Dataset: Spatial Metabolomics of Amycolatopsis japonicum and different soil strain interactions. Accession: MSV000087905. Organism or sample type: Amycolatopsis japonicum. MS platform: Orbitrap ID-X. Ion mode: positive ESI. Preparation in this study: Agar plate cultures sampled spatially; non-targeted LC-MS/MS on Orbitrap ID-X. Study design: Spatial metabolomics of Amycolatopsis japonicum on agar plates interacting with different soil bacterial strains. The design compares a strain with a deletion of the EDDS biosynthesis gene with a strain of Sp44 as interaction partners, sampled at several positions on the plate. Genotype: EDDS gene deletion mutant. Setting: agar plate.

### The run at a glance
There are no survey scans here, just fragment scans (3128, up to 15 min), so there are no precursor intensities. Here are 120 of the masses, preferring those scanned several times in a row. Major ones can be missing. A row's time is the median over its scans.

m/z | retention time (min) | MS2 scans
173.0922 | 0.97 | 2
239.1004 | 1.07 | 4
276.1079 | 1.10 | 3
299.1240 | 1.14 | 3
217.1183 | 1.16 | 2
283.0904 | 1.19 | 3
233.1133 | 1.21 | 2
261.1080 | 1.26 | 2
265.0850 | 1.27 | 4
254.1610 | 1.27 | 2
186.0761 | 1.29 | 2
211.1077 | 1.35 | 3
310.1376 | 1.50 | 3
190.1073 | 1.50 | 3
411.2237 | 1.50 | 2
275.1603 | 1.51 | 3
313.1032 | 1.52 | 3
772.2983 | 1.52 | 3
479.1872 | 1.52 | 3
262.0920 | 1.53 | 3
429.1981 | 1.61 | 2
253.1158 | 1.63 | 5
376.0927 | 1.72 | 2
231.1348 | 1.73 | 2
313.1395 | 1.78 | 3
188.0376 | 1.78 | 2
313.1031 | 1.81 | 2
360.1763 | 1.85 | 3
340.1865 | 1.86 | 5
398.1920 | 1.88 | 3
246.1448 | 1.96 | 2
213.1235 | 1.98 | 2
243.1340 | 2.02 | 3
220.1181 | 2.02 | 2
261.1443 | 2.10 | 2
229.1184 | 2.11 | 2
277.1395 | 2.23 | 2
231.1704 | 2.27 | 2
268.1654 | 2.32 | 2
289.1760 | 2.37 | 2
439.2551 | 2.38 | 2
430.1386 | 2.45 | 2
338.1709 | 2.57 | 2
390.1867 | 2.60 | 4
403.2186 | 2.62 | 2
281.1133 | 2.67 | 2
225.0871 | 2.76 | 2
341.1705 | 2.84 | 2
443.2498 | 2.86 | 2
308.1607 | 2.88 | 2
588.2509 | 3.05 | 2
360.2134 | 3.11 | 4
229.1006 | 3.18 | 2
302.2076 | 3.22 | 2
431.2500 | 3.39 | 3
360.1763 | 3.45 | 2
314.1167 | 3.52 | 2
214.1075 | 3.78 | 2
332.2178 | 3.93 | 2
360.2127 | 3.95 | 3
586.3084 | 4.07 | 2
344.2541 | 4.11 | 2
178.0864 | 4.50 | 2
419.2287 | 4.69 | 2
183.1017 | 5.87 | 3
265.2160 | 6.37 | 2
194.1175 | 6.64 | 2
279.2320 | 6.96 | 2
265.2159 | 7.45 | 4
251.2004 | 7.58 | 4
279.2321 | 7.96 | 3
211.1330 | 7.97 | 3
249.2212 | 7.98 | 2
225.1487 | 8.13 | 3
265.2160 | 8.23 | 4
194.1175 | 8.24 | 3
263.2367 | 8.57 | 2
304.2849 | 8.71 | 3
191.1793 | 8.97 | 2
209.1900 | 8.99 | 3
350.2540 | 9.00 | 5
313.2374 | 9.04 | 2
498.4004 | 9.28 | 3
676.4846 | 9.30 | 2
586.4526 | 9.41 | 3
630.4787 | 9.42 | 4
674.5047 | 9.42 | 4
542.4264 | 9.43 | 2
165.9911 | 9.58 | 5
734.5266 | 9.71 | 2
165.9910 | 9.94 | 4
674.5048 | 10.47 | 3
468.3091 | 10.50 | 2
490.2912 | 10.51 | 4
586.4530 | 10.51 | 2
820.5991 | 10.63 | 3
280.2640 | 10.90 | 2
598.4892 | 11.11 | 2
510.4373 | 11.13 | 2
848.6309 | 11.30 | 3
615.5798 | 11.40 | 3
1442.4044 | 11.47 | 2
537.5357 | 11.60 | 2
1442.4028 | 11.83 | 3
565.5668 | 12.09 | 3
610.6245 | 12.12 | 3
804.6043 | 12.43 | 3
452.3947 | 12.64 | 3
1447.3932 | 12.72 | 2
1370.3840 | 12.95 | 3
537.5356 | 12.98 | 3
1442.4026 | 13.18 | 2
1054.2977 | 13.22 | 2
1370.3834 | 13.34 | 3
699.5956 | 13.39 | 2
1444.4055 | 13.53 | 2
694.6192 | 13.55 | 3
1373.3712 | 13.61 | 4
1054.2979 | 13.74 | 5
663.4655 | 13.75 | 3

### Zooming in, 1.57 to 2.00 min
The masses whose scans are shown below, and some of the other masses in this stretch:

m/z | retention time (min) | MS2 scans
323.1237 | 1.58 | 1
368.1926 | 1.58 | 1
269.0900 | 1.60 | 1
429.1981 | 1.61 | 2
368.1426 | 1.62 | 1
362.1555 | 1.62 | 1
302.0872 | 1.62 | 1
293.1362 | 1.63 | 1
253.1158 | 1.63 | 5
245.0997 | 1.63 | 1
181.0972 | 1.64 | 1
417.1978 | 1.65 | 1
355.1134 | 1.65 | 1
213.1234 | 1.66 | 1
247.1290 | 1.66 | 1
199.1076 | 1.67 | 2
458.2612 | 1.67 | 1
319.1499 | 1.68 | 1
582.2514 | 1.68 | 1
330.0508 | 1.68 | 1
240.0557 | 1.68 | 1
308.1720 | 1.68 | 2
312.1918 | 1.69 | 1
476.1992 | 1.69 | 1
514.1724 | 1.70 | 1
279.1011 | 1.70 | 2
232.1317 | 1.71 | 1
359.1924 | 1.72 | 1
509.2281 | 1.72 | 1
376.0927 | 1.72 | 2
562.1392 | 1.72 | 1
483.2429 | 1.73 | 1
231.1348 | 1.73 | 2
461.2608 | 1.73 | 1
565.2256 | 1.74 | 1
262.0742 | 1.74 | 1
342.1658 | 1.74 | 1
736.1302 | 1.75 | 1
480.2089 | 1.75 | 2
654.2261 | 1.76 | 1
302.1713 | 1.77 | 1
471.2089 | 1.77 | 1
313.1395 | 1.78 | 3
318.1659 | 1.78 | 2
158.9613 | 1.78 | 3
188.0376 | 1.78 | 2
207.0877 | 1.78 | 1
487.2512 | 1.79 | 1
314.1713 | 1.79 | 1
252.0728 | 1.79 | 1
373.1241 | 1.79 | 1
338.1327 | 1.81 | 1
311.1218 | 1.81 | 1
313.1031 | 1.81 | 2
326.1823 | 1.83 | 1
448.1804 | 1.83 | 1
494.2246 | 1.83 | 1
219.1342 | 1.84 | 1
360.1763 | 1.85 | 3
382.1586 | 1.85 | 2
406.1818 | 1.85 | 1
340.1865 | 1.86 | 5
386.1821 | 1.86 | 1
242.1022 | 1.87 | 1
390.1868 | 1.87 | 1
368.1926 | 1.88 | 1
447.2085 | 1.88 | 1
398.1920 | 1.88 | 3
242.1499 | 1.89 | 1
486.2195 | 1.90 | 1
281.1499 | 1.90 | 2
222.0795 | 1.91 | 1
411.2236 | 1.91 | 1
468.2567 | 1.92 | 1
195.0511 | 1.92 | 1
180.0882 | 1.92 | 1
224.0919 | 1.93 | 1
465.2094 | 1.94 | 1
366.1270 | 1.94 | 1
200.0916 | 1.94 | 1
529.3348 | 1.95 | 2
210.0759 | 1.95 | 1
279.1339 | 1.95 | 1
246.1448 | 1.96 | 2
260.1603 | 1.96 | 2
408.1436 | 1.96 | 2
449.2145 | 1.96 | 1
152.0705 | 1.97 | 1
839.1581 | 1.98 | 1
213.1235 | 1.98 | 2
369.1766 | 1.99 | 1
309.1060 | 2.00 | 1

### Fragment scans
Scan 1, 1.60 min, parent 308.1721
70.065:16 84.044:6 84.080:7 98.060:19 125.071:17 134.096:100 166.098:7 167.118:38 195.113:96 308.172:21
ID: Best ion formula, uncertain: C14H22N5O3+. Confidence 0.57.
Fragment ions: 70.065: C4H8N+ | 84.044: C4H6NO+ | 84.080: C5H10N+ | 98.060: C5H8NO+ | 125.071: C6H9N2O+ | 134.096: C9H12N+ | 166.098: C8H12N3O+ | 167.118: C9H15N2O+ | 195.113: C10H15N2O2+ | 308.172: C14H22N5O3+ (precursor)

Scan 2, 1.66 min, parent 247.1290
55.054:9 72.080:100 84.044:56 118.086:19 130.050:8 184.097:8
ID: [M+H]+ of C10H18N2O5, probably gamma-glutamylvaline, CC(C)C(NC(=O)CCC(N)C(=O)O)C(=O)O. Confidence 0.71. Likely class: Carboxylic acids and derivatives.
Possible structures for C10H18N2O5 [M+H]+ (probability): gamma-glutamylvaline, CC(C)C(NC(=O)CCC(N)C(=O)O)C(=O)O, p=0.71 | 2-amino-5-[[(1S)-1-carboxybutyl]amino]-5-oxopentanoic acid, CCCC(NC(=O)CCC(N)C(=O)O)C(=O)O, p=0.04 | something else, p=0.25
Fragment ions: 55.054: C4H7+ | 72.080: C4H10N+ valine immonium | 84.044: C4H6NO+ | 118.086: C5H12NO2+ (*NC(C(=O)O)C(C)C) | 130.050: C5H8NO3+ (*C(=O)CCC(N)C(=O)O) | 184.097: C9H14NO3+

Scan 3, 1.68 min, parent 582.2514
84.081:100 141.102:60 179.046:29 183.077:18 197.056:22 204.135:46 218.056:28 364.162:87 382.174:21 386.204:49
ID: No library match. No confident formula. Fragments with one fitting formula: 141.102 C7H13N2O+, 84.081 C5H10N+.

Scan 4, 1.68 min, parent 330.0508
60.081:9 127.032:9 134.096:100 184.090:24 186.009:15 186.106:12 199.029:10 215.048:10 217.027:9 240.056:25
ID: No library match. No confident formula. Fragments with one fitting formula: 60.081 C3H10N+.

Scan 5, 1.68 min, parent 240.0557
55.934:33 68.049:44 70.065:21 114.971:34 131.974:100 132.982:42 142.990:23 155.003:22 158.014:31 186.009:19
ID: Probably not a sample metabolite as such: iron adduct ion, FeC9H16N2O2+. Confidence 0.89.

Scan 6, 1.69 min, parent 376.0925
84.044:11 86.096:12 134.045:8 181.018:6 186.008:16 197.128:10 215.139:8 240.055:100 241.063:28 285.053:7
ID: Probably not a sample metabolite as such: iron adduct ion, FeC13H24N2O7+. Confidence 0.52.

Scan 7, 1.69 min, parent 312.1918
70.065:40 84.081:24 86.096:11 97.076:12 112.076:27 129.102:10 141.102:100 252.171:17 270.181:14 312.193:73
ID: C15H26N3O4+; most likely C15H25N3O4 as [M+H]+. No structure assigned. Confidence 0.82.
Possible structures for C15H25N3O4 [M+H]+ (probability): Val-pro-pro, CC(C)C(N)C(=O)N1CCCC1C(=O)N1CCCC1C(=O)O, p=0.22 | CC(=O)N1CCN(CC2OCC(NC(=O)C3CC3)C2O)CC1, p=0.04 | something else, p=0.74
Fragment ions: 70.065: C4H8N+ | 84.081: C5H10N+ | 86.096: C5H12N+ | 97.076: C5H9N2+ | 112.076: C6H10NO+ | 129.102: C6H13N2O+ | 141.102: C7H13N2O+ | 252.171: C13H22N3O2+ | 270.181: C13H24N3O3+ | 312.193: C15H26N3O4+ (precursor)

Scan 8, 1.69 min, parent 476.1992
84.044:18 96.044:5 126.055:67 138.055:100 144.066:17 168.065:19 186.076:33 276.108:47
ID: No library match. No confident formula. Fragments with one fitting formula: 168.065 C8H10NO3+, 144.066 C6H10NO3+, 138.055 C7H8NO2+, 126.055 C6H8NO2+, 84.044 C4H6NO+.

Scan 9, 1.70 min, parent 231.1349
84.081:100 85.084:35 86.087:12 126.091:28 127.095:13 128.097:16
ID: [M+H]+ of C10H18N2O4, probably N,N'-Diacetyl-lysine, CC(=O)NCCCCC(NC(C)=O)C(=O)O. Confidence 0.75.
Possible structures for C10H18N2O4 [M+H]+ (probability): N,N'-Diacetyl-lysine, CC(=O)NCCCCC(NC(C)=O)C(=O)O, p=0.75 | something else, p=0.25
Fragment ions: 84.081: C5H10N+ | 126.091: C7H12NO+

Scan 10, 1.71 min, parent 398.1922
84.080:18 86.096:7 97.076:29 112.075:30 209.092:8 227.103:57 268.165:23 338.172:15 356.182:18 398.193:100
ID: Best ion formula, uncertain: C18H28N3O7+. Confidence 0.89.
Fragment ions: 84.080: C5H10N+ | 86.096: C5H12N+ | 97.076: C5H9N2+ | 112.075: C6H10NO+ | 209.092: C10H13N2O3+ | 227.103: C10H15N2O4+ | 268.165: C13H22N3O3+ | 356.182: C16H26N3O6+ | 398.193: C18H28N3O7+ (precursor)

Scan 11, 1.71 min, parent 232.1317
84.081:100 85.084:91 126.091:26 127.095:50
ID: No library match. No confident formula. Fragments with one fitting formula: 126.091 C7H12NO+, 84.081 C5H10N+.

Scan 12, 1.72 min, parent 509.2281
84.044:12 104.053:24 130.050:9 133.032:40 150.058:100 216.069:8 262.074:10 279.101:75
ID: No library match. No confident formula. Fragments with one fitting formula: 130.050 C5H8NO3+, 84.044 C4H6NO+.

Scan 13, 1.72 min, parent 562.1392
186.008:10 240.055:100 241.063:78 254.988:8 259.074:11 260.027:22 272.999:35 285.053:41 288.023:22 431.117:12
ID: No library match. No confident formula.

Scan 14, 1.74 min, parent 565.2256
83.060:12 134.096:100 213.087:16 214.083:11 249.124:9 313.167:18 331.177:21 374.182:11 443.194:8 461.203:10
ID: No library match. No confident formula. Fragments with one fitting formula: 134.096 C9H12N+, 83.060 C4H7N2+.

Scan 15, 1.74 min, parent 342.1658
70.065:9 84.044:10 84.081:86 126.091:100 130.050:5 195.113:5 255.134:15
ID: Best ion formula, uncertain: C15H24N3O6+. Confidence 0.65.
Fragment ions: 70.065: C4H8N+ | 84.044: C4H6NO+ | 84.081: C5H10N+ | 126.091: C7H12NO+ | 130.050: C5H8NO3+ | 195.113: C10H15N2O2+ | 255.134: C12H19N2O4+

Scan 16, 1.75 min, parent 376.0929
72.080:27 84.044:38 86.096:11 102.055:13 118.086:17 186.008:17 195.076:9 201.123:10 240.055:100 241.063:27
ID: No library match. No confident formula. Fragments with one fitting formula: 118.086 C5H12NO2+, 102.055 C4H8NO2+, 86.096 C5H12N+, 84.044 C4H6NO+, 72.080 C4H10N+.

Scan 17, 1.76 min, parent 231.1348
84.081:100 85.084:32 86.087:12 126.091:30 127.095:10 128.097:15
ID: [M+H]+ of C10H18N2O4, probably N,N'-Diacetyl-lysine, CC(=O)NCCCCC(NC(C)=O)C(=O)O. Confidence 0.75.
Possible structures for C10H18N2O4 [M+H]+ (probability): N,N'-Diacetyl-lysine, CC(=O)NCCCCC(NC(C)=O)C(=O)O, p=0.75 | something else, p=0.25
Fragment ions: 84.081: C5H10N+ | 126.091: C7H12NO+

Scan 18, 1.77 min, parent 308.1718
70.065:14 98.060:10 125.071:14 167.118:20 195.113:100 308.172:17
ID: C14H22N5O3+; most likely C14H21N5O3 as [M+H]+. No structure assigned. Confidence 0.76.
Fragment ions: 70.065: C4H8N+ | 98.060: C5H8NO+ | 125.071: C6H9N2O+ | 167.118: C9H15N2O+ | 195.113: C10H15N2O2+ | 308.172: C14H22N5O3+ (precursor)

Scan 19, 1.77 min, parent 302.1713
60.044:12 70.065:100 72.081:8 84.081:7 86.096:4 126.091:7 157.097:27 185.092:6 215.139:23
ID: Likely Ser-Pro-Val, CC(C)C(NC(=O)C1CCCN1C(=O)C(N)CO)C(=O)O or a close isomer (C13H23N3O5, [M+H]+). Confidence 0.73. Likely class: Carboxylic acids and derivatives.
Fragment ions: 60.044: C2H6NO+ | 70.065: C4H8N+ | 72.081: C4H10N+ | 84.081: C5H10N+ | 86.096: C5H12N+ | 126.091: C7H12NO+ | 157.097: C7H13N2O2+ | 185.092: C8H13N2O3+ | 215.139: C10H19N2O3+

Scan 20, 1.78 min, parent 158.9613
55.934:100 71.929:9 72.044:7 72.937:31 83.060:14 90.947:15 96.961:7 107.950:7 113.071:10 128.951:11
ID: Reads as salt cluster ion. Confidence 0.80.

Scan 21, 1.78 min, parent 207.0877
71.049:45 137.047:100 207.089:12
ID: C9H11N4O2+; most likely C9H10N4O2 as [M+H]+. No structure assigned. Confidence 0.79.
Possible structures for C9H10N4O2 [M+H]+ (probability): 9-(oxolan-2-yl)-1H-purin-6-one, O=c1[nH]cnc2c1ncn2C1CCCO1, p=0.06 | 4-(3-amino-2,5-dihydro-1,2,4-triazin-5-yl)benzene-1,3-diol, NC1=NC(c2ccc(O)cc2O)C=NN1, p=0.04 | something else, p=0.90
Fragment ions: 71.049: C4H7O+ | 207.089: C9H11N4O2+ (precursor)

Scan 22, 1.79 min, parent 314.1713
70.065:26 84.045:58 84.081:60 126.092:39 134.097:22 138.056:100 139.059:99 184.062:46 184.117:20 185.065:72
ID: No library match. No confident formula. Fragments with one fitting formula: 84.081 C5H10N+, 84.045 C4H6NO+, 70.065 C4H8N+.

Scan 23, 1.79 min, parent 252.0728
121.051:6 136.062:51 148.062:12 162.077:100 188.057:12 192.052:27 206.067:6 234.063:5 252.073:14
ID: [M+H]+ of C9H9N5O4, probably 2-(9H-purin-6-ylamino)butanedioic acid, O=C(O)CC(Nc1ncnc2[nH]cnc12)C(=O)O. Confidence 0.71. Likely class: Carboxylic acids and derivatives.
Possible structures for C9H9N5O4 [M+H]+ (probability): 2-(9H-purin-6-ylamino)butanedioic acid, O=C(O)CC(Nc1ncnc2[nH]cnc12)C(=O)O, p=0.71 | something else, p=0.29
Fragment ions: 121.051: C5H5N4+ (*c1ncnc2[nH]cnc12) | 136.062: C5H6N5+ protonated adenine | 148.062: C6H6N5+ | 162.077: C7H8N5+ | 188.057: C8H6N5O+ | 192.052: C7H6N5O2+ (*C(Nc1ncnc2[nH]cnc12)C(=O)O) | 206.067: C8H8N5O2+ | 252.073: C9H10N5O4+ (precursor)

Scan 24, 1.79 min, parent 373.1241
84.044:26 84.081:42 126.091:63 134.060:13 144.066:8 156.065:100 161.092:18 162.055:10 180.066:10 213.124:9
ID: Best ion formula, uncertain: C15H21N2O9+. Confidence 0.51.
Fragment ions: 84.044: C4H6NO+ | 84.081: C5H10N+ | 126.091: C7H12NO+ | 134.060: C8H8NO+ | 144.066: C6H10NO3+ | 156.065: C7H10NO3+ | 161.092: C6H13N2O3+ | 162.055: C9H8NO2+ | 180.066: C9H10NO3+ | 213.124: C10H17N2O3+

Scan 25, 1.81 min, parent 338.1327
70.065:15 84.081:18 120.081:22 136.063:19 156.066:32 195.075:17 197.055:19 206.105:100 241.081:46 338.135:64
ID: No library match. No confident formula. Fragments with one fitting formula: 120.081 C8H10N+, 84.081 C5H10N+, 70.065 C4H8N+.

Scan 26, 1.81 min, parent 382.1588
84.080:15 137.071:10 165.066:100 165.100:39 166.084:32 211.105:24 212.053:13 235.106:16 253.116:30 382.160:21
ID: C15H25N3NaO7+; most likely C15H25N3O7 as [M+Na]+. No structure assigned. Confidence 0.90. Likely class: Carboxylic acids and derivatives. A better scan would help confirm this.
Possible structures for C15H25N3O7 [M+Na]+ (probability): CC(=O)NCCCCC(NC(C)=O)C(=O)NC(CCC(=O)O)C(=O)O (in silico), p=0.12 | something else, p=0.88
Fragment ions: 84.080: C5H10N+ | 137.071: C7H9N2O+ | 165.066: C8H9N2O2+ | 165.100: C7H14N2NaO+ | 166.084: C7H13NNaO2+ | 211.105: C8H16N2NaO3+ | 212.053: C7H11NNaO5+ | 235.106: C10H16N2NaO3+ | 253.116: C10H18N2NaO4+ | 382.160: C15H25N3NaO7+ (precursor)

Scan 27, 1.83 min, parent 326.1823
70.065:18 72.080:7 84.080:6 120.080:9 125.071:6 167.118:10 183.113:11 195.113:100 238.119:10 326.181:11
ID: C14H24N5O4+; most likely C14H23N5O4 as [M+H]+. No structure assigned. Confidence 0.84. Likely class: Carboxylic acids and derivatives.
Fragment ions: 70.065: C4H8N+ | 72.080: C4H10N+ | 84.080: C5H10N+ | 120.080: C8H10N+ | 125.071: C6H9N2O+ | 167.118: C9H15N2O+ | 183.113: C9H15N2O2+ | 195.113: C10H15N2O2+ | 238.119: C11H16N3O3+ | 326.181: C14H24N5O4+ (precursor)

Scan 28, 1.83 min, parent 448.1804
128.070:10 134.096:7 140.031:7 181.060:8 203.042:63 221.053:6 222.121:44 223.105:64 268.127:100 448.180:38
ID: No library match. No confident formula. Fragments with one fitting formula: 134.096 C9H12N+, 128.070 C6H10NO2+.

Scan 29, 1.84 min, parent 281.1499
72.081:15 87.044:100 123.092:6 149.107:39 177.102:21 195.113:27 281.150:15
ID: Likely Val-Tyr, CC(C)C(N)C(=O)NC(Cc1ccc(O)cc1)C(=O)O or a close isomer (C14H20N2O4, [M+H]+). Confidence 0.71. Likely class: Carboxylic acids and derivatives. A better scan would help confirm this.
Possible structures for C14H20N2O4 [M+H]+ (probability): Val-Tyr, CC(C)C(N)C(=O)NC(Cc1ccc(O)cc1)C(=O)O, p=0.46 | CCCC(N)C(=O)NC(Cc1ccc(O)cc1)C(=O)O, p=0.03 | something else, p=0.51
Fragment ions: 72.081: C4H10N+ | 87.044: C4H7O2+ | 123.092: C7H11N2+ | 149.107: C9H13N2+ | 177.102: C10H13N2O+ | 195.113: C10H15N2O2+ | 281.150: C14H21N2O4+ (precursor)

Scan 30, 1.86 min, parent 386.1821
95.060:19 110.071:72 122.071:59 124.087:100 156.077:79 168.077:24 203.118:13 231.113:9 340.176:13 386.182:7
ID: Best ion formula, uncertain: C19H24N5O4+. Confidence 0.83.
Fragment ions: 95.060: C5H7N2+ | 110.071: C5H8N3+ | 122.071: C6H8N3+ | 124.087: C6H10N3+ | 156.077: C6H10N3O2+ | 168.077: C7H10N3O2+ | 203.118: C12H15N2O+ | 231.113: C13H15N2O2+ | 340.176: C18H22N5O2+ | 386.182: C19H24N5O4+ (precursor)

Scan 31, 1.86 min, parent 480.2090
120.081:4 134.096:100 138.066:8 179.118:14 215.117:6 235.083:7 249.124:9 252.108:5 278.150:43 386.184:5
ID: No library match. Tentative formulas, best first: C21H30N5O8+ 0.10. Fragments with one fitting formula: 138.066 C6H8N3O+, 134.096 C9H12N+.

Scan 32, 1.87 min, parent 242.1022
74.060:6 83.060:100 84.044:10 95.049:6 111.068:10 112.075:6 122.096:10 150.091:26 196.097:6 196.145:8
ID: Best ion formula, uncertain: C11H16NO5+. Some main peaks are unassigned, so the spectrum may be mixed.

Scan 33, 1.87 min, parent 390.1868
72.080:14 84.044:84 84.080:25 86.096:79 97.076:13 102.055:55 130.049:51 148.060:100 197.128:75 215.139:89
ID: [M+H]+ of C16H27N3O8; a weak lead is Glu-Leu-Glu, CC(C)CC(NC(=O)C(N)CCC(=O)O)C(=O)NC(CCC(=O)O)C(=O)O or something close to it. Confidence 0.61. Likely class: Polypeptides.
Fragment ions: 72.080: C4H10N+ | 84.044: C4H6NO+ | 84.080: C5H10N+ | 86.096: C5H12N+ | 97.076: C5H9N2+ | 102.055: C4H8NO2+ | 130.049: C5H8NO3+ | 148.060: C5H10NO4+ | 197.128: C10H17N2O2+ | 215.139: C10H19N2O3+

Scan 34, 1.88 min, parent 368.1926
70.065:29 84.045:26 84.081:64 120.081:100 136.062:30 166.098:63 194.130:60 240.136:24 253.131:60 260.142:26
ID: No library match. No confident formula. Fragments with one fitting formula: 84.081 C5H10N+, 84.045 C4H6NO+, 70.065 C4H8N+.

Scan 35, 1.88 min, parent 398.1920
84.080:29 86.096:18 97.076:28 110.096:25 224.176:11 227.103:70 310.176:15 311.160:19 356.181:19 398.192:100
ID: C18H28N3O7+; most likely C18H27N3O7 as [M+H]+. No structure assigned. Confidence 0.75.
Fragment ions: 84.080: C5H10N+ | 86.096: C5H12N+ | 97.076: C5H9N2+ | 110.096: C7H12N+ | 224.176: C12H22N3O+ | 227.103: C10H15N2O4+ | 310.176: C15H24N3O4+ | 311.160: C15H23N2O5+ | 356.181: C16H26N3O6+ | 398.192: C18H28N3O7+ (precursor)

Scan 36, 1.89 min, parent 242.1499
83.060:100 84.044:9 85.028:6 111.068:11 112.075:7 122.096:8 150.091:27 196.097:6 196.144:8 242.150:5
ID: C11H20N3O3+; most likely C11H19N3O3 as [M+H]+. No structure assigned. Confidence 0.70.
Fragment ions: 83.060: C4H7N2+ | 84.044: C4H6NO+ | 85.028: C4H5O2+ | 112.075: C6H10NO+ | 122.096: C8H12N+ | 150.091: C9H12NO+ | 196.097: C10H14NO3+ | 196.144: C10H18N3O+ | 242.150: C11H20N3O3+ (precursor)

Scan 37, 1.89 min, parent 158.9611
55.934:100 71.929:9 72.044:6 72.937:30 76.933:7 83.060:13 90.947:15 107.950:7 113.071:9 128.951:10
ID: Reads as inorganic or metal-containing ion. Confidence 0.80.

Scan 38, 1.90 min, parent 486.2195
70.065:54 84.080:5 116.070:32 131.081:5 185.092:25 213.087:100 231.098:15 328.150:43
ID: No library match. Tentative formulas, best first: C20H32N5O9+ 0.17. Fragments with one fitting formula: 131.081 C5H11N2O2+, 116.070 C5H10NO2+, 84.080 C5H10N+, 70.065 C4H8N+.

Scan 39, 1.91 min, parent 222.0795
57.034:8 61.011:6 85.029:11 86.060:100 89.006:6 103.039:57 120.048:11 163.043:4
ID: C8H16NO4S+; most likely C8H15NO4S as [M+H]+. No structure assigned. Confidence 0.90.
Possible structures for C8H15NO4S [M+H]+ (probability): CC(=O)NCCSCCC(O)C(=O)O (in silico), p=0.14 | something else, p=0.86
Fragment ions: 57.034: C3H5O+ | 61.011: C2H5S+ | 85.029: C4H5O2+ | 86.060: C4H8NO+ | 89.006: C3H5OS+ | 103.039: C4H7O3+ | 120.048: C4H10NOS+ | 163.043: C6H11O3S+

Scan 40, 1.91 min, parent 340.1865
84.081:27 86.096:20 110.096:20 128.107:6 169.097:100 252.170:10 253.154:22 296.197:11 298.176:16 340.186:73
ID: Ion formula C16H26N3O5+; adduct and structure open. Confidence 0.97. Likely class: Carboxylic acids and derivatives.
Fragment ions: 84.081: C5H10N+ | 86.096: C5H12N+ | 110.096: C7H12N+ | 128.107: C7H14NO+ | 169.097: C8H13N2O2+ | 252.170: C13H22N3O2+ | 253.154: C13H21N2O3+ | 296.197: C15H26N3O3+ | 298.176: C14H24N3O4+ | 340.186: C16H26N3O5+ (precursor)

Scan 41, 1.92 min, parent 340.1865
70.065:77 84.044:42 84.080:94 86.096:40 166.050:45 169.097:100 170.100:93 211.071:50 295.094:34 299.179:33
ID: Best ion formula, uncertain: C16H26N3O5+. Confidence 0.59.
Fragment ions: 70.065: C4H8N+ | 84.044: C4H6NO+ | 84.080: C5H10N+ | 86.096: C5H12N+ | 166.050: C8H8NO3+ | 169.097: C8H13N2O2+ | 211.071: C9H11N2O4+

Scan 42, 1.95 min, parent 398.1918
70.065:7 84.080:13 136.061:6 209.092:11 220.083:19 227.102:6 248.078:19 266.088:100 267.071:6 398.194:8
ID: Best ion formula, uncertain: C18H28N3O7+. A better scan would help confirm this. Confidence 0.87.
Fragment ions: 70.065: C4H8N+ | 84.080: C5H10N+ | 209.092: C10H13N2O3+ | 220.083: C11H12N2O3+• | 227.102: C10H15N2O4+ | 248.078: C12H12N2O4+• | 266.088: C12H14N2O5+• | 398.194: C18H28N3O7+ (precursor)

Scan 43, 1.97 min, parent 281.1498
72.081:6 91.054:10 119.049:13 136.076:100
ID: C14H20N2O4, seen as [M+H]+. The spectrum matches Tyrosyl-Valine, CC(C)C(NC(=O)C(N)Cc1ccc(O)cc1)C(=O)O (MSI level 2). Class: Carboxylic acids and derivatives.
Fragment ions: 72.081: C4H10N+ valine immonium | 91.054: C7H7+ benzyl/tropylium | 119.049: C8H7O+ | 136.076: C8H10NO+ tyrosine immonium

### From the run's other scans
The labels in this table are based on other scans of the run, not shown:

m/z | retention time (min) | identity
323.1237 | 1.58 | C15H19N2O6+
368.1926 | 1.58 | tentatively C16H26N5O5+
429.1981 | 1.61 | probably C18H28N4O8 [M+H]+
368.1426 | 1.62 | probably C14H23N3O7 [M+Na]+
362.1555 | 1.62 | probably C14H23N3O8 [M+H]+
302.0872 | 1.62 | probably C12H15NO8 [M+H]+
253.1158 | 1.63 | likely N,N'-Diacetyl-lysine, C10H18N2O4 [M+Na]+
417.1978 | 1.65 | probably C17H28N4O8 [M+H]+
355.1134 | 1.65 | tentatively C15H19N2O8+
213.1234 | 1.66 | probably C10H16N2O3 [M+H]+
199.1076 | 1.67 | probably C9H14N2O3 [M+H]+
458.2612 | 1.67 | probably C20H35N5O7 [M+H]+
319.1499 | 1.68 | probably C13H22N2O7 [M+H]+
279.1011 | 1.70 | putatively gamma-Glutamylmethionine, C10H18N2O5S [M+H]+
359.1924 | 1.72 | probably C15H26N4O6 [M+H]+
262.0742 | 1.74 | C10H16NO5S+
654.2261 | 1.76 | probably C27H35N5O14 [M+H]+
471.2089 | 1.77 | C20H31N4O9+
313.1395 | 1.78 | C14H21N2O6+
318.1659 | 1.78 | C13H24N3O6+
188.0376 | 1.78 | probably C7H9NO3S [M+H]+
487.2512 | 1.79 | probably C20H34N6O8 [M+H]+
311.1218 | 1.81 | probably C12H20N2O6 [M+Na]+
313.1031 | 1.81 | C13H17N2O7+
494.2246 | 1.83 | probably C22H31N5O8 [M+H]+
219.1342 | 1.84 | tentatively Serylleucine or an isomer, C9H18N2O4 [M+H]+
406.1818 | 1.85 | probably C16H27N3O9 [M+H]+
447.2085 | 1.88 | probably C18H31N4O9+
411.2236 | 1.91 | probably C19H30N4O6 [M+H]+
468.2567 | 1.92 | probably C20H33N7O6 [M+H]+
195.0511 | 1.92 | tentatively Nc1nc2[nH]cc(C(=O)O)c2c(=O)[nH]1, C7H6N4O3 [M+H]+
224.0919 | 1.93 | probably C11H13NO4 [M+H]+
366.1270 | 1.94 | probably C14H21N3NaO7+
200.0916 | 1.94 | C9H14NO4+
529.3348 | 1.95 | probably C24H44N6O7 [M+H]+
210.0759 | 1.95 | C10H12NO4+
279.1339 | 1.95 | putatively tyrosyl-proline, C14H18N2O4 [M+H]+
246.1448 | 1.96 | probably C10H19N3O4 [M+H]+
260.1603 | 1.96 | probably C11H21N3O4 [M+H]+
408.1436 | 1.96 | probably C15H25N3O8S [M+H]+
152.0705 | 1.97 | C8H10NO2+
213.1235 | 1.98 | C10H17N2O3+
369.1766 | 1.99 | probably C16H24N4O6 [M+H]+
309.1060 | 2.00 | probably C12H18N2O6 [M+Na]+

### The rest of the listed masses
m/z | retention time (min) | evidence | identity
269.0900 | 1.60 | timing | probably [M+K]+ of the molecule that gives 253.1158 (likely N,N'-Diacetyl-lysine)
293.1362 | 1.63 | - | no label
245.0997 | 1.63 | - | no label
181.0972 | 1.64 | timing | probably [M+H-H2O]+ of the molecule that gives 199.1076 (C9H14N2O3)
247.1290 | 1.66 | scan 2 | likely gamma-glutamylvaline, C10H18N2O5 [M+H]+
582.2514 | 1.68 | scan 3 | no label
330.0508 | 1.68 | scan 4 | no label
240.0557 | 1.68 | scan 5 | probably an iron adduct ion
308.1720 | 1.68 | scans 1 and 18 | probably C14H21N5O3 [M+H]+
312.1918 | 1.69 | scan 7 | probably C15H25N3O4 [M+H]+
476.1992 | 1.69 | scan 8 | no label
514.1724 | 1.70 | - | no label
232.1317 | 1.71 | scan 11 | no label
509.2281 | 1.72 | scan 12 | no label
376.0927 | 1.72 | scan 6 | probably an iron adduct ion
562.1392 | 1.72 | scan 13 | no label
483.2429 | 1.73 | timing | probably [2M+Na]+ of the molecule that gives 231.1348 (likely N,N'-Diacetyl-lysine)
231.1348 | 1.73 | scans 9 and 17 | likely N,N'-Diacetyl-lysine, C10H18N2O4 [M+H]+
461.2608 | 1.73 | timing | probably [2M+H]+ of the molecule that gives 231.1348 (likely N,N'-Diacetyl-lysine)
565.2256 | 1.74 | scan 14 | no label
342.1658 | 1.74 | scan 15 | tentatively C15H24N3O6+
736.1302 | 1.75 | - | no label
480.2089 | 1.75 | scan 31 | no label
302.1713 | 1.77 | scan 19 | likely Ser-Pro-Val or an isomer, C13H23N3O5 [M+H]+
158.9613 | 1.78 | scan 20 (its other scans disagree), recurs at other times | probably a salt cluster ion (perhaps background, or a peak's tail)
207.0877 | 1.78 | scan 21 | probably C9H10N4O2 [M+H]+
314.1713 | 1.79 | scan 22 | no label
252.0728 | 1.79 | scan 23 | likely 2-(9H-purin-6-ylamino)butanedioic acid, C9H9N5O4 [M+H]+
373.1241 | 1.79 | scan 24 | tentatively C15H21N2O9+
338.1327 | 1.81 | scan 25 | no label
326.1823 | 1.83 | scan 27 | probably C14H23N5O4 [M+H]+
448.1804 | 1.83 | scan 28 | no label
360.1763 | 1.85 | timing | probably [M+H]+ of the molecule that gives 382.1586 (C15H25N3O7)
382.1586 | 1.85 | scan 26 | probably C15H25N3O7 [M+Na]+
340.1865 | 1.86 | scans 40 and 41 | C16H26N3O5+
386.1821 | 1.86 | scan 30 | tentatively C19H24N5O4+
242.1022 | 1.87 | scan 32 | tentatively C11H16NO5+ (the spectrum may be mixed)
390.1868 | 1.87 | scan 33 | tentatively Glu-Leu-Glu or an isomer, C16H27N3O8 [M+H]+
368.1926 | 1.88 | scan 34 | no label
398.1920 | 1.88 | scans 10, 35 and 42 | probably C18H27N3O7 [M+H]+
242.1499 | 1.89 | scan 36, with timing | probably [M+H-H2O]+ of the molecule that gives 260.1603 (C11H21N3O4)
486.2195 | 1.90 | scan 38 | no label
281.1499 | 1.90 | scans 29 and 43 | likely Val-Tyr or an isomer, C14H20N2O4 [M+H]+
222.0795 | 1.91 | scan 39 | probably C8H15NO4S [M+H]+
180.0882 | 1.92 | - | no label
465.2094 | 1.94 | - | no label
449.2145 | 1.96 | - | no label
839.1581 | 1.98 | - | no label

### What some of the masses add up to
- At 1.63 min, 2 masses probably come from one molecule, likely N,N'-Diacetyl-lysine (C10H18N2O4): 253.1158 [M+Na]+ and 269.0900 [M+K]+.
- At 1.67 min, 2 masses probably come from one molecule, C9H14N2O3: 199.1076 [M+H]+ and 181.0972 [M+H-H2O]+.
- At 1.73 min, 3 masses probably come from one molecule, likely N,N'-Diacetyl-lysine (C10H18N2O4): 231.1348 [M+H]+, 461.2608 [2M+H]+ and 483.2429 [2M+Na]+.
- At 1.85 min, 2 masses probably come from one molecule, C15H25N3O7: 382.1586 [M+Na]+ and 360.1763 [M+H]+.
- At 1.96 min, 2 masses probably come from one molecule, C11H21N3O4: 260.1603 [M+H]+ and 242.1499 [M+H-H2O]+.